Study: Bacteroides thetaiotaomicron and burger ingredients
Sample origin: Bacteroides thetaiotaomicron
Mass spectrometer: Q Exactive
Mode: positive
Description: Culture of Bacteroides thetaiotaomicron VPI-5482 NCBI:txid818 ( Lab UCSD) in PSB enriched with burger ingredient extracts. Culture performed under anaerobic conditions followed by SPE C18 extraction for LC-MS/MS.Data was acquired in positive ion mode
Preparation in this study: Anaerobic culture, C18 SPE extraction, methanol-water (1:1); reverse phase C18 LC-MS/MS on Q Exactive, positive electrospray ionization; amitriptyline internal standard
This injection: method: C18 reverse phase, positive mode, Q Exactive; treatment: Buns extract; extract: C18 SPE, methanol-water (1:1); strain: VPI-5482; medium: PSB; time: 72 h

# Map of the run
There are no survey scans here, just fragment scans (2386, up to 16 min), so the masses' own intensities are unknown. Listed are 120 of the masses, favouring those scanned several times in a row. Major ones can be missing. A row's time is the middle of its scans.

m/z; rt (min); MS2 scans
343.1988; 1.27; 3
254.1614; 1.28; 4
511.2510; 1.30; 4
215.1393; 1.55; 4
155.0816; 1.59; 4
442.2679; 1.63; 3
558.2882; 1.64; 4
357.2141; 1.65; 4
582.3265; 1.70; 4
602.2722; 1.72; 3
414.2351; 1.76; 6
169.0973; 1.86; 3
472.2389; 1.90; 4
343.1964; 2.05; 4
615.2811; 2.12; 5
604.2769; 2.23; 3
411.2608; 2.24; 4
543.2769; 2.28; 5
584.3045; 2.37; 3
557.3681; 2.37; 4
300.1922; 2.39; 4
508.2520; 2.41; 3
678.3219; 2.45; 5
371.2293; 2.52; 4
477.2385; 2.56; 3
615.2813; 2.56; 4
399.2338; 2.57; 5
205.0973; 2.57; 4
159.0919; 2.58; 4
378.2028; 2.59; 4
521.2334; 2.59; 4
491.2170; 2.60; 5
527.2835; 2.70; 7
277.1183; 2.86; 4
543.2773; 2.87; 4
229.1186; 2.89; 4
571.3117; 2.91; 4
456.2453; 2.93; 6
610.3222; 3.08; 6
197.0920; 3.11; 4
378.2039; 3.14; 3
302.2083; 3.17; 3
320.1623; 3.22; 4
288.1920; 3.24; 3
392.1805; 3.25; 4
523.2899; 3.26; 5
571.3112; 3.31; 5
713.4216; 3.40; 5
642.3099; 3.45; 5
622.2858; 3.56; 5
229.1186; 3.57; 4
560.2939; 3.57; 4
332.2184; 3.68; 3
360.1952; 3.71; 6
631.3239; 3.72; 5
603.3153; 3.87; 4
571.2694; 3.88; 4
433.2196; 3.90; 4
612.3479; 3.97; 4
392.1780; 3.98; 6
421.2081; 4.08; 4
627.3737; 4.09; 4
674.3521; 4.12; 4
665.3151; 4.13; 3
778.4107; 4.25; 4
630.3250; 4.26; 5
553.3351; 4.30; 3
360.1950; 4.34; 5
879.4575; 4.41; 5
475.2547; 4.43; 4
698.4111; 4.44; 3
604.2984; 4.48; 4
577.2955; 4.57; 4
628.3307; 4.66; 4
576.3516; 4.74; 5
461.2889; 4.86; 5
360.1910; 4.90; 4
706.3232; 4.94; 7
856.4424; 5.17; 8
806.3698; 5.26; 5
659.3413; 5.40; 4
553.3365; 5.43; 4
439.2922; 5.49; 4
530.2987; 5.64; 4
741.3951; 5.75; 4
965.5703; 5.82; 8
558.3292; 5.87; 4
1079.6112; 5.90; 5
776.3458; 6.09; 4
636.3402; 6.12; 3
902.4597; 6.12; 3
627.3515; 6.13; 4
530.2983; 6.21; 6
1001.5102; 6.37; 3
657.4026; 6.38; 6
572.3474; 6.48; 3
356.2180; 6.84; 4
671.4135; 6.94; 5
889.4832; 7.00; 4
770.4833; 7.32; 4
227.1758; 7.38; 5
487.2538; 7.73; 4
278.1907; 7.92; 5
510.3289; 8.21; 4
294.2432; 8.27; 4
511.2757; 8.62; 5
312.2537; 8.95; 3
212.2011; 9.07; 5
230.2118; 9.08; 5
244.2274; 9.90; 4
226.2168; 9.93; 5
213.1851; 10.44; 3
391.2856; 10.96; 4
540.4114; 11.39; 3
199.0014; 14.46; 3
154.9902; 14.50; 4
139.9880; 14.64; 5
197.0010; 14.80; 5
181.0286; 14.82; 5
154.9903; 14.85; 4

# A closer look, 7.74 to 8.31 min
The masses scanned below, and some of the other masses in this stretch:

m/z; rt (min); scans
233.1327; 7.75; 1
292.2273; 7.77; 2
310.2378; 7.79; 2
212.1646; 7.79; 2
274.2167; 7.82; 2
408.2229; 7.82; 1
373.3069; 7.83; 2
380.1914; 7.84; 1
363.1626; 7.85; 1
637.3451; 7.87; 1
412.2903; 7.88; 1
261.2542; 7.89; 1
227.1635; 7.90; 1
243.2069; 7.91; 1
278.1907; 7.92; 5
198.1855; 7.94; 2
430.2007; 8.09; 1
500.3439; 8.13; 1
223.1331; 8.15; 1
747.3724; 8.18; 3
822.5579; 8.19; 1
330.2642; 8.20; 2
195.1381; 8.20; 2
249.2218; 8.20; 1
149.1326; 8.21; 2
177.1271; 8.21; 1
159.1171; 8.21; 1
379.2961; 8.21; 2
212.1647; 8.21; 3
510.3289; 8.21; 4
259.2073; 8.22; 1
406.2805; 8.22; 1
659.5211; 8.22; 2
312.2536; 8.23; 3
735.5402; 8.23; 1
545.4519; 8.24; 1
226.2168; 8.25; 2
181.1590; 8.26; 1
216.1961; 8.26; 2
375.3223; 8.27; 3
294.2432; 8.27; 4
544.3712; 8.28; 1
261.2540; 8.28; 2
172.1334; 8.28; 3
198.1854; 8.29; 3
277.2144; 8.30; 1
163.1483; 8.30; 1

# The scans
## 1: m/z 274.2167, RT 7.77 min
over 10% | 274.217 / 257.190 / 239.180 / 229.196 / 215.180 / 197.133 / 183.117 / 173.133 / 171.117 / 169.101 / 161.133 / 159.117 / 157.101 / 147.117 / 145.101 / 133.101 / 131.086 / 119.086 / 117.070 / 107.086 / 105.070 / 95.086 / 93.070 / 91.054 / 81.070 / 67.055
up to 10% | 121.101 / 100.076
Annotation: The ion is C18H28NO+.
Assigned peaks: 67.055 = C5H7+; 81.070 = C6H9+; 91.054 = C7H7+; 93.070 = C7H9+; 95.086 = C7H11+; 100.076 = C5H10NO+; 105.070 = C8H9+; 107.086 = C8H11+; 117.070 = C9H9+; 119.086 = C9H11+; 121.101 = C9H13+; 131.086 = C10H11+; 133.101 = C10H13+; 145.101 = C11H13+; 147.117 = C11H15+; 157.101 = C12H13+; 159.117 = C12H15+; 161.133 = C12H17+; 171.117 = C13H15+; 173.133 = C13H17+; 197.133 = C15H17+; 215.180 = C16H23+ (C2H5NO lost); 229.196 = C17H25+ (CH3NO lost); 239.180 = C18H23+ (H2O + NH3 lost); 257.190 = C18H25O+ (NH3 lost); 274.217 = C18H28NO+ (precursor)

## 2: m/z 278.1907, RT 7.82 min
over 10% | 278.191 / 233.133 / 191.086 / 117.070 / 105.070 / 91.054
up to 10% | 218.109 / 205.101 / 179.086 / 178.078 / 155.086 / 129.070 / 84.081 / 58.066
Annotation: [M+H]+ of Amitriptyline (C20H23N); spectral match. CN(C)CCC=C1c2ccccc2CCc2ccccc21. Belongs to Dibenzocycloheptenes.
Assigned peaks: 58.066 = C3H8N+ dimethyliminium; 84.081 = C5H10N+; 91.054 = C7H7+ benzyl/tropylium; 105.070 = C8H9+; 117.070 = C9H9+; 129.070 = C10H9+; 155.086 = C12H11+; 179.086 = C14H11+ (C6H13N lost); 191.086 = C15H11+ (C5H13N lost); 205.101 = C16H13+ (*C=C1c2ccccc2CCc2ccccc21); 218.109 = C17H14+•; 233.133 = C18H17+ (C2H7N lost); 278.191 = C20H24N+ (precursor)

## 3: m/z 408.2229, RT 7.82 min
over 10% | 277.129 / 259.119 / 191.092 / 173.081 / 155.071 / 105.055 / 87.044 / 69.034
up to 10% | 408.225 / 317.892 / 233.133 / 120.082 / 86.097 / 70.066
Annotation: Ion C18H34NO9+, likely [M+NH4]+ of C18H30O9; structure open. Class: Carboxylic acids and derivatives.
Assigned peaks: 69.034 = C4H5O+; 87.044 = C4H7O2+; 105.055 = C4H9O3+; 155.071 = C8H11O3+; 173.081 = C8H13O4+; 191.092 = C8H15O5+; 259.119 = C12H19O6+; 277.129 = C12H21O7+; 408.225 = C18H34NO9+ (precursor)
Possible structures for C18H30O9 [M+NH4]+ (probability): CCOC(=O)CC(C)OC(=O)CC(C)OC(=O)CC(C)OC(=O)CC(C)O (in silico) (21%); other (79%)

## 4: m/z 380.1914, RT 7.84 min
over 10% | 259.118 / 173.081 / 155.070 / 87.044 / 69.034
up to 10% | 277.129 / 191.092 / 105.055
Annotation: Likely CC(O)CC(=O)OC(C)CC(=O)OC(C)CC(=O)OC(C)CC(=O)O (C16H26O9, [M+NH4]+). Class: Carboxylic acids and derivatives.
Assigned peaks: 69.034 = C4H5O+; 87.044 = C4H7O2+; 105.055 = C4H9O3+; 155.070 = C8H11O3+; 173.081 = C8H13O4+; 191.092 = C8H15O5+; 259.118 = C12H19O6+; 277.129 = C12H21O7+
Possible structures for C16H26O9 [M+NH4]+ (probability): CC(O)CC(=O)OC(C)CC(=O)OC(C)CC(=O)OC(C)CC(=O)O (78%); other (22%)

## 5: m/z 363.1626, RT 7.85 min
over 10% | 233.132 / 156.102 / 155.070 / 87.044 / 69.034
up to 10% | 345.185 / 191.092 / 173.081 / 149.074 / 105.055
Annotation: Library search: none. No formula scored well. Small ions: 173.081 C8H13O4+, 156.102 C8H14NO2+, 155.070 C8H11O3+, 105.055 C4H9O3+, 87.044 C4H7O2+, 69.034 C4H5O+.

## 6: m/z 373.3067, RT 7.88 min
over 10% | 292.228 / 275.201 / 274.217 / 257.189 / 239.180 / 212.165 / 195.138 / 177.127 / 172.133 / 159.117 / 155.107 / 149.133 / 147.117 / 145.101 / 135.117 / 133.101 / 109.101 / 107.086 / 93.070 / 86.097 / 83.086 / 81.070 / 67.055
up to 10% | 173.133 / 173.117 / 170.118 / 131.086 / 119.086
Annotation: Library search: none. Candidate ion formulas, none certain: C20H41N2O4+, score 0.62. If C20H41N2O4+: peaks explained: 292.228 C18H30NO2+, 274.217 C18H28NO+, 212.165 C12H22NO2+, 195.138 C12H19O2+, 177.127 C12H17O+, 173.133 C13H17+, 173.117 C9H17O3+, 172.133 C9H18NO2+, 170.118 C9H16NO2+, 159.117 C12H15+, 155.107 C9H15O2+, 149.133 C11H17+, 147.117 C11H15+, 145.101 C11H13+, 135.117 C10H15+, 133.101 C10H13+, 131.086 C10H11+, 119.086 C9H11+, 109.101 C8H13+, 107.086 C8H11+, 93.070 C7H9+, 86.097 C5H12N+, 83.086 C6H11+, 81.070 C6H9+, 67.055 C5H7+.

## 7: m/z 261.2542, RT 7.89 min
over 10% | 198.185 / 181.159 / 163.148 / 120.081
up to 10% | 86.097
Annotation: Ion formula probably C14H33N2O2+.
Assigned peaks: 86.097 = C5H12N+; 198.185 = C12H24NO+

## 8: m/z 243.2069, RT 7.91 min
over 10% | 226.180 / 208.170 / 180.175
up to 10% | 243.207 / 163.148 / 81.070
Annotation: Ion C13H27N2O2+, likely [M+H]+ of C13H26N2O2; structure open. Class: Fatty Acyls.
Assigned peaks: 81.070 = C6H9+; 163.148 = C12H19+; 180.175 = C12H22N+ (CH5NO2 lost); 208.170 = C13H22NO+ (H2O + NH3 lost); 226.180 = C13H24NO2+ (NH3 lost); 243.207 = C13H27N2O2+ (precursor)
Possible structures for C13H26N2O2 [M+H]+ (probability): tridecanediamide, NC(=O)CCCCCCCCCCCC(N)=O (39%); other (61%)

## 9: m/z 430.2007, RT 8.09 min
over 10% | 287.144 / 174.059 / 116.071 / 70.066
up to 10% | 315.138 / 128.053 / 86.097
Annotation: Ion C19H32N3O6S+, likely [M+H]+ of C19H31N3O6S; structure open. Class: Carboxylic acids and derivatives.
Assigned peaks: 70.066 = C4H8N+; 86.097 = C5H12N+; 116.071 = C5H10NO2+; 128.053 = C6H10NS+; 174.059 = C7H12NO2S+; 287.144 = C13H23N2O3S+; 315.138 = C14H23N2O4S+

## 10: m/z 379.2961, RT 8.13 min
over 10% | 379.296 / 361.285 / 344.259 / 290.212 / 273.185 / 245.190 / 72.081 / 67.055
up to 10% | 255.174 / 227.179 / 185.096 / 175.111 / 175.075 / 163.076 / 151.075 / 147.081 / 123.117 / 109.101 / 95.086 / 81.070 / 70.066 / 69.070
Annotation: Ion C22H39N2O3+, likely [M+H]+ of C22H38N2O3; structure open.
Assigned peaks: 67.055 = C5H7+; 69.070 = C5H9+; 70.066 = C4H8N+; 72.081 = C4H10N+; 81.070 = C6H9+; 95.086 = C7H11+; 109.101 = C8H13+; 123.117 = C9H15+; 147.081 = C10H11O+; 151.075 = C9H11O2+; 163.076 = C10H11O2+; 175.075 = C11H11O2+; 175.111 = C12H15O+; 185.096 = C13H13O+; 245.190 = C17H25O+; 290.212 = C18H28NO2+ (C4H11NO lost); 344.259 = C22H34NO2+ (H2O + NH3 lost); 361.285 = C22H37N2O2+ (H2O lost); 379.296 = C22H39N2O3+ (precursor)

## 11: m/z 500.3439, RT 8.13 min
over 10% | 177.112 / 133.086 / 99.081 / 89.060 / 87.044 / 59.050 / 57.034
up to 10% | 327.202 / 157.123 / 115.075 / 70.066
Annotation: Ion C23H50NO10+, likely [M+NH4]+ of C23H46O10; structure open.
Assigned peaks: 57.034 = C3H5O+; 59.050 = C3H7O+; 87.044 = C4H7O2+; 89.060 = C4H9O2+; 99.081 = C6H11O+; 115.075 = C6H11O2+; 133.086 = C6H13O3+; 157.123 = C9H17O2+; 177.112 = C8H17O4+; 327.202 = C14H31O8+

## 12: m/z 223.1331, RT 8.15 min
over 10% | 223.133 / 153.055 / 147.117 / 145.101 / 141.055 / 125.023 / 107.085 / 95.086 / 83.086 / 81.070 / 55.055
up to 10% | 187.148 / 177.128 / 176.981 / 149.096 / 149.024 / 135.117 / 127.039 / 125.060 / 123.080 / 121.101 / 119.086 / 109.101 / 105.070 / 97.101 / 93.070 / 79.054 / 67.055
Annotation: Level 4: C13H19O3+.
Assigned peaks: 55.055 = C4H7+; 67.055 = C5H7+; 79.054 = C6H7+; 81.070 = C6H9+; 83.086 = C6H11+; 93.070 = C7H9+; 95.086 = C7H11+; 97.101 = C7H13+; 105.070 = C8H9+; 107.085 = C8H11+; 109.101 = C8H13+; 119.086 = C9H11+; 121.101 = C9H13+; 123.080 = C8H11O+; 125.023 = C6H5O3+ (C7H14 lost); 125.060 = C7H9O2+ (C6H10O lost); 127.039 = C6H7O3+ (C7H12 lost); 135.117 = C10H15+ (C3H4O3 lost); 141.055 = C7H9O3+ (C6H10 lost); 145.101 = C11H13+ (C2H6O3 lost); 147.117 = C11H15+ (C2H4O3 lost); 149.096 = C10H13O+ (C3H6O2 lost); 153.055 = C8H9O3+ (C5H10 lost); 177.128 = C12H17O+ (CH2O2 lost); 223.133 = C13H19O3+ (precursor)

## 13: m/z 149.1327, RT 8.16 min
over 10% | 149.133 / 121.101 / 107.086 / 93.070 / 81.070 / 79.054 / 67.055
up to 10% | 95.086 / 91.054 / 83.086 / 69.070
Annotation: The ion is C11H17+.
Assigned peaks: 67.055 = C5H7+ (C6H10 lost); 69.070 = C5H9+ (C6H8 lost); 79.054 = C6H7+ (C5H10 lost); 81.070 = C6H9+ (C5H8 lost); 83.086 = C6H11+ (C5H6 lost); 91.054 = C7H7+ (C4H10 lost); 93.070 = C7H9+ (C4H8 lost); 95.086 = C7H11+ (C4H6 lost); 107.086 = C8H11+ (C3H6 lost); 121.101 = C9H13+ (C2H4 lost); 149.133 = C11H17+ (precursor)

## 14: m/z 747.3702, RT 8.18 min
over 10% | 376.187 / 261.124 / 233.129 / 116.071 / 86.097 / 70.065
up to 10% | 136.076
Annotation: The ion is C39H51N6O9+. Class: Polypeptides.
Assigned peaks: 70.065 = C4H8N+; 86.097 = C5H12N+; 116.071 = C5H10NO2+; 136.076 = C8H10NO+; 233.129 = C13H17N2O2+; 261.124 = C14H17N2O3+; 376.187 = C19H26N3O5+

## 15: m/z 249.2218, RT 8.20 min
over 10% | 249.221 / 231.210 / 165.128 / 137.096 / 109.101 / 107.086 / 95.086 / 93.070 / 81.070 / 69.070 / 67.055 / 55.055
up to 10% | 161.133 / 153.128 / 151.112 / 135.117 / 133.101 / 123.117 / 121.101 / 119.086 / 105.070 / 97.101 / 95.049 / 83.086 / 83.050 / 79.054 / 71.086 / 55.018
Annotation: The ion is C17H29O+.
Assigned peaks: 55.018 = C3H3O+; 55.055 = C4H7+; 67.055 = C5H7+; 69.070 = C5H9+; 71.086 = C5H11+; 79.054 = C6H7+; 81.070 = C6H9+; 83.050 = C5H7O+; 83.086 = C6H11+; 93.070 = C7H9+; 95.049 = C6H7O+; 95.086 = C7H11+; 97.101 = C7H13+; 105.070 = C8H9+; 107.086 = C8H11+; 109.101 = C8H13+; 119.086 = C9H11+; 121.101 = C9H13+; 123.117 = C9H15+; 133.101 = C10H13+; 135.117 = C10H15+; 137.096 = C9H13O+; 151.112 = C10H15O+ (C7H14 lost); 153.128 = C10H17O+ (C7H12 lost); 161.133 = C12H17+ (C5H12O lost); 165.128 = C11H17O+ (C6H12 lost); 231.210 = C17H27+ (H2O lost); 249.221 = C17H29O+ (precursor)

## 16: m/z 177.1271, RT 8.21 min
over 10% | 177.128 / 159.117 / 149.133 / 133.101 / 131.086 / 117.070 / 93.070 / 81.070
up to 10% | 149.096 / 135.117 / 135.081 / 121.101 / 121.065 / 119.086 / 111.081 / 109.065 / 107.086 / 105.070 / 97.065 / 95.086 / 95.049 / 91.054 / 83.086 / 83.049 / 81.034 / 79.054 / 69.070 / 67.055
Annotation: The ion is C12H17O+.
Assigned peaks: 67.055 = C5H7+; 69.070 = C5H9+; 79.054 = C6H7+ (C6H10O lost); 81.034 = C5H5O+ (C7H12 lost); 81.070 = C6H9+ (C6H8O lost); 83.049 = C5H7O+ (C7H10 lost); 83.086 = C6H11+ (C6H6O lost); 91.054 = C7H7+ (C5H10O lost); 93.070 = C7H9+ (C5H8O lost); 95.049 = C6H7O+ (C6H10 lost); 95.086 = C7H11+ (C5H6O lost); 97.065 = C6H9O+ (C6H8 lost); 105.070 = C8H9+ (C4H8O lost); 107.086 = C8H11+ (C4H6O lost); 109.065 = C7H9O+ (C5H8 lost); 111.081 = C7H11O+ (C5H6 lost); 117.070 = C9H9+ (C3H8O lost); 119.086 = C9H11+ (C3H6O lost); 121.065 = C8H9O+ (C4H8 lost); 121.101 = C9H13+ (C3H4O lost); 131.086 = C10H11+ (C2H6O lost); 133.101 = C10H13+ (C2H4O lost); 135.081 = C9H11O+ (C3H6 lost); 135.117 = C10H15+ (C2H2O lost); 149.096 = C10H13O+ (C2H4 lost); 149.133 = C11H17+ (CO lost); 159.117 = C12H15+ (H2O lost); 177.128 = C12H17O+ (precursor)

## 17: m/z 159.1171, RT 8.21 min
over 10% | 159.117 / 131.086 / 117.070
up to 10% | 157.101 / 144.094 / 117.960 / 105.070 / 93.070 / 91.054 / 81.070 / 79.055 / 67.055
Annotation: The ion is C12H15+.
Assigned peaks: 67.055 = C5H7+ (C7H8 lost); 79.055 = C6H7+ (C6H8 lost); 81.070 = C6H9+ (C6H6 lost); 91.054 = C7H7+ (C5H8 lost); 93.070 = C7H9+ (C5H6 lost); 105.070 = C8H9+ (C4H6 lost); 117.070 = C9H9+ (C3H6 lost); 131.086 = C10H11+ (C2H4 lost); 159.117 = C12H15+ (precursor)

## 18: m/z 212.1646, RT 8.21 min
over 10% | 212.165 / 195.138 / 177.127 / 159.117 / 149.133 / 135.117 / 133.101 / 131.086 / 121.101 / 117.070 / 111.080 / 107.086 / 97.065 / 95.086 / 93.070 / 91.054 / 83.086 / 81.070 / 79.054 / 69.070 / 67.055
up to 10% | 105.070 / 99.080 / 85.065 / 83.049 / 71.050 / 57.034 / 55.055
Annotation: The ion is C12H22NO2+.
Assigned peaks: 55.055 = C4H7+; 57.034 = C3H5O+; 67.055 = C5H7+; 69.070 = C5H9+; 71.050 = C4H7O+; 79.054 = C6H7+; 81.070 = C6H9+; 83.049 = C5H7O+; 83.086 = C6H11+; 85.065 = C5H9O+; 91.054 = C7H7+; 93.070 = C7H9+; 95.086 = C7H11+; 97.065 = C6H9O+; 99.080 = C6H11O+; 105.070 = C8H9+; 107.086 = C8H11+; 111.080 = C7H11O+; 117.070 = C9H9+; 121.101 = C9H13+ (C3H9NO2 lost); 131.086 = C10H11+; 133.101 = C10H13+; 135.117 = C10H15+ (C2H7NO2 lost); 149.133 = C11H17+ (CH5NO2 lost); 159.117 = C12H15+ (2 H2O + NH3 lost); 177.127 = C12H17O+ (H2O + NH3 lost); 195.138 = C12H19O2+ (NH3 lost); 212.165 = C12H22NO2+ (precursor)

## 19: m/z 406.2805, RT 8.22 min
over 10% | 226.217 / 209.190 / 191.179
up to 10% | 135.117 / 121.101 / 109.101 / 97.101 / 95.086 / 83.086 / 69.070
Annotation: Ion C20H40NO7+, likely [M+H]+ of C20H39NO7; structure open. Class: Fatty Acyls.
Assigned peaks: 69.070 = C5H9+; 83.086 = C6H11+; 95.086 = C7H11+; 97.101 = C7H13+; 109.101 = C8H13+; 121.101 = C9H13+; 135.117 = C10H15+; 191.179 = C14H23+; 209.190 = C14H25O+; 226.217 = C14H28NO+

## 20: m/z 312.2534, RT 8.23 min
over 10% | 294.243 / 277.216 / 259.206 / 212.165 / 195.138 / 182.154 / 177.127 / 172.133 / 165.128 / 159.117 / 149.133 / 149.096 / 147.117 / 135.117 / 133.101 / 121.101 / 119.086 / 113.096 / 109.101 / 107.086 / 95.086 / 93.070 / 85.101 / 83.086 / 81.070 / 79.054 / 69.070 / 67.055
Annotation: The ion is C18H34NO3+.
Assigned peaks: 67.055 = C5H7+; 69.070 = C5H9+; 79.054 = C6H7+; 81.070 = C6H9+; 83.086 = C6H11+; 85.101 = C6H13+; 93.070 = C7H9+; 95.086 = C7H11+; 107.086 = C8H11+; 109.101 = C8H13+; 113.096 = C7H13O+; 119.086 = C9H11+; 121.101 = C9H13+; 133.101 = C10H13+; 135.117 = C10H15+; 147.117 = C11H15+; 149.096 = C10H13O+; 149.133 = C11H17+; 159.117 = C12H15+; 165.128 = C11H17O+; 172.133 = C9H18NO2+; 182.154 = C11H20NO+; 195.138 = C12H19O2+; 212.165 = C12H22NO2+; 259.206 = C18H27O+ (2 H2O + NH3 lost); 277.216 = C18H29O2+ (H2O + NH3 lost); 294.243 = C18H32NO2+ (H2O lost)

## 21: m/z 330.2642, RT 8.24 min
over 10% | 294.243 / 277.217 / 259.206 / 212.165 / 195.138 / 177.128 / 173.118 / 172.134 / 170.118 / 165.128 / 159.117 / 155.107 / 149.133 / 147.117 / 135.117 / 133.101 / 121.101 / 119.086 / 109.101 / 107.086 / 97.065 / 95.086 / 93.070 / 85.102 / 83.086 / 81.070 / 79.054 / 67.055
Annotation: Ion formula probably C18H36NO4+.
Assigned peaks: 67.055 = C5H7+; 79.054 = C6H7+; 81.070 = C6H9+; 83.086 = C6H11+; 85.102 = C6H13+; 93.070 = C7H9+; 95.086 = C7H11+; 97.065 = C6H9O+; 107.086 = C8H11+; 109.101 = C8H13+; 119.086 = C9H11+; 121.101 = C9H13+; 133.101 = C10H13+; 135.117 = C10H15+; 147.117 = C11H15+; 149.133 = C11H17+; 155.107 = C9H15O2+; 159.117 = C12H15+; 165.128 = C11H17O+; 170.118 = C9H16NO2+; 172.134 = C9H18NO2+; 173.118 = C9H17O3+; 177.128 = C12H17O+; 212.165 = C12H22NO2+; 259.206 = C18H27O+; 277.217 = C18H29O2+ (2 H2O + NH3 lost); 294.243 = C18H32NO2+ (2 H2O lost)

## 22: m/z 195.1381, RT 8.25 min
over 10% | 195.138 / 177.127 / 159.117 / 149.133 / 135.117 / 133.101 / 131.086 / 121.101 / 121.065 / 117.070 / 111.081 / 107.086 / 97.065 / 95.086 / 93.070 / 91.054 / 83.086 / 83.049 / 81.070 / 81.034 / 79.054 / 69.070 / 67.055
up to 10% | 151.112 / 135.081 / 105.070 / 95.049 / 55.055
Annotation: The ion is C12H19O2+.
Assigned peaks: 55.055 = C4H7+; 67.055 = C5H7+; 69.070 = C5H9+; 79.054 = C6H7+; 81.034 = C5H5O+; 81.070 = C6H9+; 83.049 = C5H7O+; 83.086 = C6H11+; 91.054 = C7H7+; 93.070 = C7H9+; 95.049 = C6H7O+; 95.086 = C7H11+; 97.065 = C6H9O+ (C6H10O lost); 105.070 = C8H9+ (C4H10O2 lost); 107.086 = C8H11+ (C4H8O2 lost); 111.081 = C7H11O+ (C5H8O lost); 117.070 = C9H9+; 121.065 = C8H9O+ (C4H10O lost); 121.101 = C9H13+ (C3H6O2 lost); 131.086 = C10H11+; 133.101 = C10H13+ (C2H6O2 lost); 135.081 = C9H11O+ (C3H8O lost); 135.117 = C10H15+ (C2H4O2 lost); 149.133 = C11H17+ (CH2O2 lost); 151.112 = C10H15O+ (C2H4O lost); 159.117 = C12H15+ (2 H2O lost); 177.127 = C12H17O+ (H2O lost); 195.138 = C12H19O2+ (precursor)

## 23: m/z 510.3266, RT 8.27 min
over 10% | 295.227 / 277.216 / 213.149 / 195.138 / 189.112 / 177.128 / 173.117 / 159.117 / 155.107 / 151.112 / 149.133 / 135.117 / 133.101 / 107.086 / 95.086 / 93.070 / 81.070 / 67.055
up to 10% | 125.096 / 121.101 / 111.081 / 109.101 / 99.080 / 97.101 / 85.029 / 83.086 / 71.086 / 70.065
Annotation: Ion C24H48NO10+, likely [M+NH4]+ of C24H44O10; structure open. Class: Fatty Acyls.
Assigned peaks: 67.055 = C5H7+; 71.086 = C5H11+; 81.070 = C6H9+; 83.086 = C6H11+; 85.029 = C4H5O2+; 93.070 = C7H9+; 95.086 = C7H11+; 97.101 = C7H13+; 99.080 = C6H11O+; 107.086 = C8H11+; 109.101 = C8H13+; 111.081 = C7H11O+; 121.101 = C9H13+; 125.096 = C8H13O+; 133.101 = C10H13+; 135.117 = C10H15+; 149.133 = C11H17+; 151.112 = C10H15O+; 155.107 = C9H15O2+; 159.117 = C12H15+; 173.117 = C9H17O3+; 177.128 = C12H17O+; 189.112 = C9H17O4+; 195.138 = C12H19O2+; 213.149 = C12H21O3+; 277.216 = C18H29O2+

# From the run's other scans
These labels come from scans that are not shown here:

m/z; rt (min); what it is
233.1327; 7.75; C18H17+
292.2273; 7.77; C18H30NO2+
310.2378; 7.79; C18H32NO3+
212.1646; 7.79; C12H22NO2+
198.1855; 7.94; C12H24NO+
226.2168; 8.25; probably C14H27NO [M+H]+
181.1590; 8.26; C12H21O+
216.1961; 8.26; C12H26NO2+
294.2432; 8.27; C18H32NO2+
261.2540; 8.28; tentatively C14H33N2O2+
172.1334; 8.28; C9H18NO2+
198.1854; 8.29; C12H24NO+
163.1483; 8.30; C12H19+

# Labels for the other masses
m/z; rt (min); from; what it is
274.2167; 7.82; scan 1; C18H28NO+
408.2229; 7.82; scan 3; probably C18H30O9 [M+NH4]+
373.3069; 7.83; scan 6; not assigned
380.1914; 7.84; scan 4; likely CC(O)CC(=O)OC(C)CC(=O)OC(C)CC(=O)OC(C)CC(=O)O, C16H26O9 [M+NH4]+
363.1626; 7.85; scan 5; not assigned
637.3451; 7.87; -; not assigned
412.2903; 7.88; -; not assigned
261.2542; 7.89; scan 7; tentatively C14H33N2O2+
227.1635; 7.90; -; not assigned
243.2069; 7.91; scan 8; probably C13H26N2O2 [M+H]+
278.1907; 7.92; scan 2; putatively Amitriptyline, C20H23N [M+H]+
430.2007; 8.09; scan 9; probably C19H31N3O6S [M+H]+
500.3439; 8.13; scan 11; probably C23H46O10 [M+NH4]+
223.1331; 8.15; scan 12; C13H19O3+
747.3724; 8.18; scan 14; C39H51N6O9+
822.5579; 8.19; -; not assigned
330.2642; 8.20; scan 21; tentatively C18H36NO4+
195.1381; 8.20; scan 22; C12H19O2+
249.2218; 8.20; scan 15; C17H29O+
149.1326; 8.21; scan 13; C11H17+
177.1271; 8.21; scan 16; C12H17O+
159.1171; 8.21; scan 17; C12H15+
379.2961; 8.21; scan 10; probably C22H38N2O3 [M+H]+
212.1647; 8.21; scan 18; C12H22NO2+
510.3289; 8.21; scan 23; probably C24H44O10 [M+NH4]+
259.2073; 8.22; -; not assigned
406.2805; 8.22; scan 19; probably C20H39NO7 [M+H]+
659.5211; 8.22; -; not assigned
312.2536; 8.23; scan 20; C18H34NO3+
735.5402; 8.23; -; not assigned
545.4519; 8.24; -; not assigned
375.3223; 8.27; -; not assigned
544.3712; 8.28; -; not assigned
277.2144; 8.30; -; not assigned